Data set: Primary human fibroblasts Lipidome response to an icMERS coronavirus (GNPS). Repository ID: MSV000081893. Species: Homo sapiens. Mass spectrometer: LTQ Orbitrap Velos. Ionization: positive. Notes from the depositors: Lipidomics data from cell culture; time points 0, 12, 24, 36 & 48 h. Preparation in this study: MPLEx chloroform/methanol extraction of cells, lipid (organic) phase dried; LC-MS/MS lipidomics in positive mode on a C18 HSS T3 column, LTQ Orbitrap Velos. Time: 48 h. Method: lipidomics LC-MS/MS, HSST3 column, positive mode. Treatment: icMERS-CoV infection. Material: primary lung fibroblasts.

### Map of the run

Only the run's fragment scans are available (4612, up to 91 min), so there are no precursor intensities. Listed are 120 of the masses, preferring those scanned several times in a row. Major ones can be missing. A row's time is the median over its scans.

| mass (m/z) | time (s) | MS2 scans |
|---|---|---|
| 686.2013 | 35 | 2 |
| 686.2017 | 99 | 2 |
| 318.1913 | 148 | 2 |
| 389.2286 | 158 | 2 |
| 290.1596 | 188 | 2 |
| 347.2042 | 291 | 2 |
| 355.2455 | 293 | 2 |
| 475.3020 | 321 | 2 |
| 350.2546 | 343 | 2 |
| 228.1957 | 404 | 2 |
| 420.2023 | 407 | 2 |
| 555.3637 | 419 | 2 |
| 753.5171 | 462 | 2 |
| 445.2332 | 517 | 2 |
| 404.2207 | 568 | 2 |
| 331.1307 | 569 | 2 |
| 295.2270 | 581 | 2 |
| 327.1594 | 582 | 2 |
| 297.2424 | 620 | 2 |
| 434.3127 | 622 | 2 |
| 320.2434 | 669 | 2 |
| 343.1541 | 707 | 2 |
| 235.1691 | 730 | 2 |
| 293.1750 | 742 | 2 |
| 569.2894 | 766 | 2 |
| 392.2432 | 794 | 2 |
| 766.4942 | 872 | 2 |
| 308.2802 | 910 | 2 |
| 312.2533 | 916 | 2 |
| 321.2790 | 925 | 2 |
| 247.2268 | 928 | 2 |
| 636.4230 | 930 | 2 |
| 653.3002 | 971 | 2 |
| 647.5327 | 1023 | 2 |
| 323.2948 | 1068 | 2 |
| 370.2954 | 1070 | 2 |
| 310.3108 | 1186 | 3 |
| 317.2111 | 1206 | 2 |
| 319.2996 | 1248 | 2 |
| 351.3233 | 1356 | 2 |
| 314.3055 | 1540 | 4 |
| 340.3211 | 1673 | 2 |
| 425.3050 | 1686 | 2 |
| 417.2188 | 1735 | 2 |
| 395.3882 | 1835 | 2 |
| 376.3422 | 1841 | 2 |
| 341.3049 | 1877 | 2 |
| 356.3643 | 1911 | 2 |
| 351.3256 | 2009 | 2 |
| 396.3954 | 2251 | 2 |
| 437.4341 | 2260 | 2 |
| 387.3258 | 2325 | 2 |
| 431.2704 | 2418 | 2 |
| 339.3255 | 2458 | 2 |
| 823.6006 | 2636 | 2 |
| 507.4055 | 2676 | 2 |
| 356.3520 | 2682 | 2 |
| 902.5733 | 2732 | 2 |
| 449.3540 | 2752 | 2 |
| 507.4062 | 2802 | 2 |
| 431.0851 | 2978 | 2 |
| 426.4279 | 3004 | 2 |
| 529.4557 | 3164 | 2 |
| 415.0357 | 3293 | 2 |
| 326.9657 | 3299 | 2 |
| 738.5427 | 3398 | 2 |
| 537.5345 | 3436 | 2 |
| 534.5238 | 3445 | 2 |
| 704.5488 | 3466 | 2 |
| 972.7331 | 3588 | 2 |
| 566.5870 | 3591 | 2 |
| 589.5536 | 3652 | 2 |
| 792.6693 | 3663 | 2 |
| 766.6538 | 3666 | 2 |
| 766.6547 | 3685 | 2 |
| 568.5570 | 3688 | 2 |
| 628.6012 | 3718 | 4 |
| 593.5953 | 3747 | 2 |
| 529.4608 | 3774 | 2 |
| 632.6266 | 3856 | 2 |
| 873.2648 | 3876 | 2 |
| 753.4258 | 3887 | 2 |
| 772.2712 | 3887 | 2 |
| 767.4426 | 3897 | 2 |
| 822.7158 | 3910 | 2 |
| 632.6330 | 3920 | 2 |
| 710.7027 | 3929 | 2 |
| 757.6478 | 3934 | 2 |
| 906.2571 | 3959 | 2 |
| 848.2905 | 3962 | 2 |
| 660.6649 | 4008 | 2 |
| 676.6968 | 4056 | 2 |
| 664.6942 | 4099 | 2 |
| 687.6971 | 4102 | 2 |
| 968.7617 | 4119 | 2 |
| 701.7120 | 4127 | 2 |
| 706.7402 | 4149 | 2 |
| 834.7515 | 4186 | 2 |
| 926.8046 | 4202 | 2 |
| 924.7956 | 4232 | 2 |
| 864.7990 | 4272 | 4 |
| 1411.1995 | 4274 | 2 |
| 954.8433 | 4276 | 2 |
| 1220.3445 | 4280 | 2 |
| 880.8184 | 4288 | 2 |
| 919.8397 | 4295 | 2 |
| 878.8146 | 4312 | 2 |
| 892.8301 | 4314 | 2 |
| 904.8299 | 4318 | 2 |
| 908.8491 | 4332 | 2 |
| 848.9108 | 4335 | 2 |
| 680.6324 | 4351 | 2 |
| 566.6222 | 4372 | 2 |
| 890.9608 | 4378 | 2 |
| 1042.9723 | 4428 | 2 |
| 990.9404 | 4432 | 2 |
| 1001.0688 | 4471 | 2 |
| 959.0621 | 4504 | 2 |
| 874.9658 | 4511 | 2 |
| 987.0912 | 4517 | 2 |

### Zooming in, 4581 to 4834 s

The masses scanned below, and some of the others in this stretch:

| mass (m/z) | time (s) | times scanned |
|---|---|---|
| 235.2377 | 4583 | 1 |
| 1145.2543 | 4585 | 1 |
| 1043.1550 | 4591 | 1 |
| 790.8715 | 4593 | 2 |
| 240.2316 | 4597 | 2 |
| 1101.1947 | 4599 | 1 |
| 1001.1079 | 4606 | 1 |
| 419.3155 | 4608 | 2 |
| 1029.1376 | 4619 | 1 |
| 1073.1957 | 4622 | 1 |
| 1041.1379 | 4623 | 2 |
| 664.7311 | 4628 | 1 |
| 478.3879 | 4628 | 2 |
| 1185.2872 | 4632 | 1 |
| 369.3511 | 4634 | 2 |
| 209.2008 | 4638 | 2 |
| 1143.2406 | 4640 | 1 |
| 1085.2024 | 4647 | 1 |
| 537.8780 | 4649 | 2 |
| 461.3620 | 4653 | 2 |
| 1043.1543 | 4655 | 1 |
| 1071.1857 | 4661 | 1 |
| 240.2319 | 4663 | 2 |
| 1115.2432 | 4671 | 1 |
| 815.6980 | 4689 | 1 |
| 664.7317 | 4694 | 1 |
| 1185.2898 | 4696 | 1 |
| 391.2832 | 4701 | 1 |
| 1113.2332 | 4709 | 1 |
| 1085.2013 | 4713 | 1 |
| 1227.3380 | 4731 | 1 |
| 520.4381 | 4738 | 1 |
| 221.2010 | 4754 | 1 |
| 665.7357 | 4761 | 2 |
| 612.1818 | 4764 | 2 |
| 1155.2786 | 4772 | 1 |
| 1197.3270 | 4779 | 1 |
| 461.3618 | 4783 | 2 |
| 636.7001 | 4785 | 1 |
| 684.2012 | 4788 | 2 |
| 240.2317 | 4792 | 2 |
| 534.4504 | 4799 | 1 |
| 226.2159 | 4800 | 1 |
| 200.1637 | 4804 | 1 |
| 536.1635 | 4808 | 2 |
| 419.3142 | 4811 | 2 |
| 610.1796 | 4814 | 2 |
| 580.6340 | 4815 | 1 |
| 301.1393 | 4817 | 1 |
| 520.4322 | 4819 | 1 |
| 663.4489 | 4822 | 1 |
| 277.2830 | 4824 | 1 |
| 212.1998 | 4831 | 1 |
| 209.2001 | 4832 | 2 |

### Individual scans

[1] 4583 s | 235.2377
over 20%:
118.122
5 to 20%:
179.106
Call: Composition C12H31N2O2+; not identified further.
Annotated peaks:
118.122 C6H16NO+

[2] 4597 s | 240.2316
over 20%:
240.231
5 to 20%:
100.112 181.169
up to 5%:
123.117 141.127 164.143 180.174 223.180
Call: Ion formula probably C15H30NO+.

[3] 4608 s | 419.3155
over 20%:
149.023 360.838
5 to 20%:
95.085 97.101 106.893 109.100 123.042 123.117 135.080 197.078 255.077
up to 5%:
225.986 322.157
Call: C26H43O4+; most likely C26H42O4 as [M+H]+. No structure assigned.
Annotated peaks:
149.023 C8H5O3+
135.080 C9H11O+
123.117 C9H15+
109.100 C8H13+
97.101 C7H13+
95.085 C7H11+

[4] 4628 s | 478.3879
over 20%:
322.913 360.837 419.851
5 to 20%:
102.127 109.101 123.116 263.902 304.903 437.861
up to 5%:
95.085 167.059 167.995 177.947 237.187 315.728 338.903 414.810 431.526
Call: Ion formula probably C29H52NO4+. This scan alone may not settle the call. Some main peaks are unassigned, so the spectrum may be mixed.

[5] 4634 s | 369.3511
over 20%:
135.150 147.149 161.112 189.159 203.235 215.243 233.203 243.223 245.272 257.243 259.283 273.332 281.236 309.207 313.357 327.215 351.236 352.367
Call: Composition C27H45+; not identified further. This scan alone may not settle the call. Some main peaks are unassigned, so the spectrum may be mixed.

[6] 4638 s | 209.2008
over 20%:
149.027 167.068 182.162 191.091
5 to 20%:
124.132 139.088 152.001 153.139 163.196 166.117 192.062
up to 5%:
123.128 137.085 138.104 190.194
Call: Composition C13H25N2+; not identified further. This scan alone may not settle the call. Some main peaks are unassigned, so the spectrum may be mixed.

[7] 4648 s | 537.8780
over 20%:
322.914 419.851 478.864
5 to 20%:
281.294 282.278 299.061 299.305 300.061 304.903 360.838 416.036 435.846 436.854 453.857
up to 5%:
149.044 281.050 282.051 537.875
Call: Likely inorganic or metal-containing ion.

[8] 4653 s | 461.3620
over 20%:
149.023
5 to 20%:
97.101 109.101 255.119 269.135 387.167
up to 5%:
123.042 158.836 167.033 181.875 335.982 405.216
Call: Ion formula probably C29H49O4+. This scan alone may not settle the call.
Annotated peaks:
149.023 C8H5O3+
109.101 C8H13+
97.101 C7H13+
Chance of each structure for C29H48O4 [M+H]+:
1-O-decyl 2-O-undecyl benzene-1,2-dicarboxylate, CCCCCCCCCCCOC(=O)c1ccccc1C(=O)OCCCCCCCCCC (14%)
2-henicosoxycarbonylbenzoic acid, CCCCCCCCCCCCCCCCCCCCCOC(=O)c1ccccc1C(=O)O (5%)
none of these (81%)

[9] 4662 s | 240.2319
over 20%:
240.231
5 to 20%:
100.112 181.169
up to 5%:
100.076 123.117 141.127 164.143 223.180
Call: Ion formula probably C15H30NO+.
Annotated peaks:
240.231 C15H30NO+ precursor
141.127 C9H17O+
123.117 C9H15+
100.112 C6H14N+
100.076 C5H10NO+

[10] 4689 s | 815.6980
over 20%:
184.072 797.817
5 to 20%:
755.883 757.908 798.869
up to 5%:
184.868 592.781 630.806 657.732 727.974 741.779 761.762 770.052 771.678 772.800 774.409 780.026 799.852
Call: sphingomyelin; SM 42:1;O2; C47H95N2O6P; [M+H]+.
Annotated peaks:
184.072 C5H15NO4P+

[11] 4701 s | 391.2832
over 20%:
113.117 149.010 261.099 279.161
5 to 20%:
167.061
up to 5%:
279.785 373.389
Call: Ion formula probably C24H39O4+. Some main peaks are unassigned, so the spectrum may be mixed.

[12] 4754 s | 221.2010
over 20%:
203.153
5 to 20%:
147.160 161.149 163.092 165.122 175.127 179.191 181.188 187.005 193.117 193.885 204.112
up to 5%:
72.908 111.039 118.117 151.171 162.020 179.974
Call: Losses from the precursor: C2H2O to 179.191.

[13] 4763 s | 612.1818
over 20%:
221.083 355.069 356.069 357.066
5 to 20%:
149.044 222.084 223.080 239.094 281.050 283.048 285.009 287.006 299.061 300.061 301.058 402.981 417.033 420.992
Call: Likely siloxane background ion. This scan alone may not settle the call.

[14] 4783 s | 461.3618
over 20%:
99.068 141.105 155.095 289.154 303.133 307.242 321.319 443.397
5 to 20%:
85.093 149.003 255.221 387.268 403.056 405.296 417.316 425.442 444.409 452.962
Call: Composition C29H49O4+; not identified further. This scan alone may not settle the call. Some main peaks are unassigned, so the spectrum may be mixed.

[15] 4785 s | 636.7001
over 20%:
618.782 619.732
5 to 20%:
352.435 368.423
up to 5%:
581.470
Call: Ion formula probably C43H90NO+.

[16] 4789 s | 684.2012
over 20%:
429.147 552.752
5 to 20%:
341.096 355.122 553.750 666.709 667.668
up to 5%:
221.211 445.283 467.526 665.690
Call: Likely siloxane background ion. This scan alone may not settle the call.

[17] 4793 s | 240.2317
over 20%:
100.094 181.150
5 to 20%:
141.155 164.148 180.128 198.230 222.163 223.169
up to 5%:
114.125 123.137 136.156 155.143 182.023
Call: Ion formula probably C15H30NO+. This scan alone may not settle the call. Some main peaks are unassigned, so the spectrum may be mixed.

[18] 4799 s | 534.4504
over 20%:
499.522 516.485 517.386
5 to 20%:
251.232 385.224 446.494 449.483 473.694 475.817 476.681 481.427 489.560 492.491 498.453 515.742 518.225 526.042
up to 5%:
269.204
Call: Ion formula probably C33H60NO4+. This scan alone may not settle the call.

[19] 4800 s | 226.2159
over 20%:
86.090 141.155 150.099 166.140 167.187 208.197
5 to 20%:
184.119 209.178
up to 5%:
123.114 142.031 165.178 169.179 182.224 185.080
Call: Ion formula probably C14H28NO+. This scan alone may not settle the call. Some main peaks are unassigned, so the spectrum may be mixed.

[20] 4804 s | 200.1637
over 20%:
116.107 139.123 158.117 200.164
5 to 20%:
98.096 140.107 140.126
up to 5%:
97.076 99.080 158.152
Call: C11H22NO2+; most likely C11H21NO2 as [M+H]+. No structure assigned.
Annotated peaks:
200.164 C11H22NO2+ precursor
158.117 C8H16NO2+
140.107 C8H14NO+
116.107 C6H14NO+
98.096 C6H12N+

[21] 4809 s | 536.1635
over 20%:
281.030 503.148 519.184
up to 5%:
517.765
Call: Likely siloxane background ion. This scan alone may not settle the call.

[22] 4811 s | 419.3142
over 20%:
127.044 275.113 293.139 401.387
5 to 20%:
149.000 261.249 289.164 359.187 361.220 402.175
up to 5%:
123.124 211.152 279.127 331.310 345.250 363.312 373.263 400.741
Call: Ion formula probably C26H43O4+. This scan alone may not settle the call. Some main peaks are unassigned, so the spectrum may be mixed.

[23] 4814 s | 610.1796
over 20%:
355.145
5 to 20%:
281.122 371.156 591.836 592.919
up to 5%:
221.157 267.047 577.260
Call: Likely siloxane background ion. This scan alone may not settle the call.

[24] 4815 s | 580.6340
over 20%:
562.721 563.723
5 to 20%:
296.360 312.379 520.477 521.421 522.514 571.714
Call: Likely inorganic or metal-containing ion. This scan alone may not settle the call.

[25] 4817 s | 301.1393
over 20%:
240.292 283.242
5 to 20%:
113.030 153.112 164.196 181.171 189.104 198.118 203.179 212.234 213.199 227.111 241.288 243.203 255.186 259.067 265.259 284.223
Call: Ion formula probably C16H22NaO4+. This scan alone may not settle the call.

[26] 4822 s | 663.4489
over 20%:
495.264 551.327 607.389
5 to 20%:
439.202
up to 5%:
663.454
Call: [M+H]+ of C42H63O4P; probably Tris(2,4-di-tert-butylphenyl)phosphate, CC(C)(C)c1ccc(OP(=O)(Oc2ccc(C(C)(C)C)cc2C(C)(C)C)Oc2ccc(C(C)(C)C)cc2C(C)(C)C)c(C(C)(C)C)c1 or a near isomer. Likely class: Organic phosphoric acids and derivatives.
Annotated peaks:
663.454 C42H64O4P+ precursor
607.389 C38H56O4P+
551.327 C34H48O4P+
495.264 C30H40O4P+
439.202 C26H32O4P+
Chance of each structure for C42H63O4P [M+H]+:
Tris(2,4-di-tert-butylphenyl)phosphate, CC(C)(C)c1ccc(OP(=O)(Oc2ccc(C(C)(C)C)cc2C(C)(C)C)Oc2ccc(C(C)(C)C)cc2C(C)(C)C)c(C(C)(C)C)c1 (49%)
tris(3,5-ditert-butylphenyl) phosphate, CC(C)(C)c1cc(OP(=O)(Oc2cc(C(C)(C)C)cc(C(C)(C)C)c2)Oc2cc(C(C)(C)C)cc(C(C)(C)C)c2)cc(C(C)(C)C)c1 (4%)
none of these (47%)

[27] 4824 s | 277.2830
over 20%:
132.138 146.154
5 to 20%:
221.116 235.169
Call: Small ions: 146.154 C8H20NO+, 132.138 C7H18NO+.

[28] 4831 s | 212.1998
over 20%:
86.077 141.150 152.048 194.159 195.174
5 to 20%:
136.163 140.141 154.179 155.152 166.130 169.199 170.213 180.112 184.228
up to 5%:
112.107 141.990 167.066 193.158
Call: Ion formula probably C13H26NO+. Some main peaks are unassigned, so the spectrum may be mixed.

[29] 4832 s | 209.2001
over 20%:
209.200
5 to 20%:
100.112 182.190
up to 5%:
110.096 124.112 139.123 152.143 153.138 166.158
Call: C13H25N2+; most likely C13H24N2 as [M+H]+. No structure assigned.
Annotated peaks:
209.200 C13H25N2+ precursor
182.190 C12H24N+
166.158 C11H20N+
153.138 C9H17N2+
152.143 C10H18N+
139.123 C8H15N2+
124.112 C8H14N+
110.096 C7H12N+
100.112 C6H14N+

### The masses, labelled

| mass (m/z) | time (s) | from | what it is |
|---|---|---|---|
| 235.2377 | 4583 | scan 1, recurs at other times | C12H31N2O2+ (perhaps background, or a peak's tail) |
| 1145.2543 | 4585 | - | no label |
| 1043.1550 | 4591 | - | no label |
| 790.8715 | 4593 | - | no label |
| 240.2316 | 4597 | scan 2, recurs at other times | tentatively C15H30NO+ (perhaps background, or a peak's tail) |
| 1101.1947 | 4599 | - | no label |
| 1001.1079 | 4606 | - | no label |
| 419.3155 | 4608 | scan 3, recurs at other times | probably C26H42O4 [M+H]+ (perhaps background, or a peak's tail) |
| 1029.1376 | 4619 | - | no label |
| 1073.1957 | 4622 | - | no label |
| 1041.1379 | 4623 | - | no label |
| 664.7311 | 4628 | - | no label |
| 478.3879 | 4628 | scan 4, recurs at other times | tentatively C29H52NO4+ (the spectrum may be mixed) (perhaps background, or a peak's tail) |
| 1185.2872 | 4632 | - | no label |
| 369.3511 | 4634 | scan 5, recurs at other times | probably C27H45+ (the spectrum may be mixed) (perhaps background, or a peak's tail) |
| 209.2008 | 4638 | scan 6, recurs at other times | probably C13H25N2+ (the spectrum may be mixed) (perhaps background, or a peak's tail) |
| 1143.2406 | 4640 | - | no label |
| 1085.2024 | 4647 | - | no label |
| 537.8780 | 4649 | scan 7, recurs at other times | probably an inorganic or metal-containing ion (perhaps background, or a peak's tail) |
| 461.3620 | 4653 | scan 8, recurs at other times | tentatively C29H49O4+ (perhaps background, or a peak's tail) |
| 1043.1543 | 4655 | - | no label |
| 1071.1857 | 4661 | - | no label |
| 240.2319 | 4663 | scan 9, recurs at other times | tentatively C15H30NO+ (perhaps background, or a peak's tail) |
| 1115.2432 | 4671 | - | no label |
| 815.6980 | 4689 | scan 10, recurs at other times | SM 42:1;O2, C47H95N2O6P [M+H]+ (perhaps background, or a peak's tail) |
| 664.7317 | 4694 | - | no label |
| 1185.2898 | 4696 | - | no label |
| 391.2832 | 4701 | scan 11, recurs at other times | tentatively C24H39O4+ (the spectrum may be mixed) (perhaps background, or a peak's tail) |
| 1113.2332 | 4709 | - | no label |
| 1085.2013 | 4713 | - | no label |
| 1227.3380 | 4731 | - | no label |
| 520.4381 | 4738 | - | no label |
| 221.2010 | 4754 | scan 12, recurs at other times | no label (perhaps background, or a peak's tail) |
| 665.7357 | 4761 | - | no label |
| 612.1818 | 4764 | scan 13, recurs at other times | probably a siloxane background ion (perhaps background, or a peak's tail) |
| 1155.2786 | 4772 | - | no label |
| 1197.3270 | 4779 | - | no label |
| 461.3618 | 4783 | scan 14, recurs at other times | probably C29H49O4+ (the spectrum may be mixed) (perhaps background, or a peak's tail) |
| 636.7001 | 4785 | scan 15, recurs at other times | tentatively C43H90NO+ (perhaps background, or a peak's tail) |
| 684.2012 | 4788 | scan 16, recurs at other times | probably a siloxane background ion (perhaps background, or a peak's tail) |
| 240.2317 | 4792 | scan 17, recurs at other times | tentatively C15H30NO+ (the spectrum may be mixed) (perhaps background, or a peak's tail) |
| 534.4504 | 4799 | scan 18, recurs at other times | tentatively C33H60NO4+ (perhaps background, or a peak's tail) |
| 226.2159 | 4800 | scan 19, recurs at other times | tentatively C14H28NO+ (the spectrum may be mixed) (perhaps background, or a peak's tail) |
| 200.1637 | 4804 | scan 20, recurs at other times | probably C11H21NO2 [M+H]+ (perhaps background, or a peak's tail) |
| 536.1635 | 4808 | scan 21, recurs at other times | probably a siloxane background ion (perhaps background, or a peak's tail) |
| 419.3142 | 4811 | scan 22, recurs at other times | tentatively C26H43O4+ (the spectrum may be mixed) (perhaps background, or a peak's tail) |
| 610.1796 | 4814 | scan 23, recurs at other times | probably a siloxane background ion (perhaps background, or a peak's tail) |
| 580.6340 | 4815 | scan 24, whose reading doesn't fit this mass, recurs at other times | no label (perhaps background, or a peak's tail) |
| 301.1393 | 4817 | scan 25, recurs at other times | tentatively C16H22NaO4+ (perhaps background, or a peak's tail) |
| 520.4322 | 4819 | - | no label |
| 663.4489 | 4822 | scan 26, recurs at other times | likely Tris(2,4-di-tert-butylphenyl)phosphate or an isomer, C42H63O4P [M+H]+, usually a lab contaminant (perhaps background, or a peak's tail) |
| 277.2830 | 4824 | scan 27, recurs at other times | no label (perhaps background, or a peak's tail) |
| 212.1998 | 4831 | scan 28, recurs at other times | tentatively C13H26NO+ (the spectrum may be mixed) (perhaps background, or a peak's tail) |
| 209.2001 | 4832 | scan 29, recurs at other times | probably C13H24N2 [M+H]+ (perhaps background, or a peak's tail) |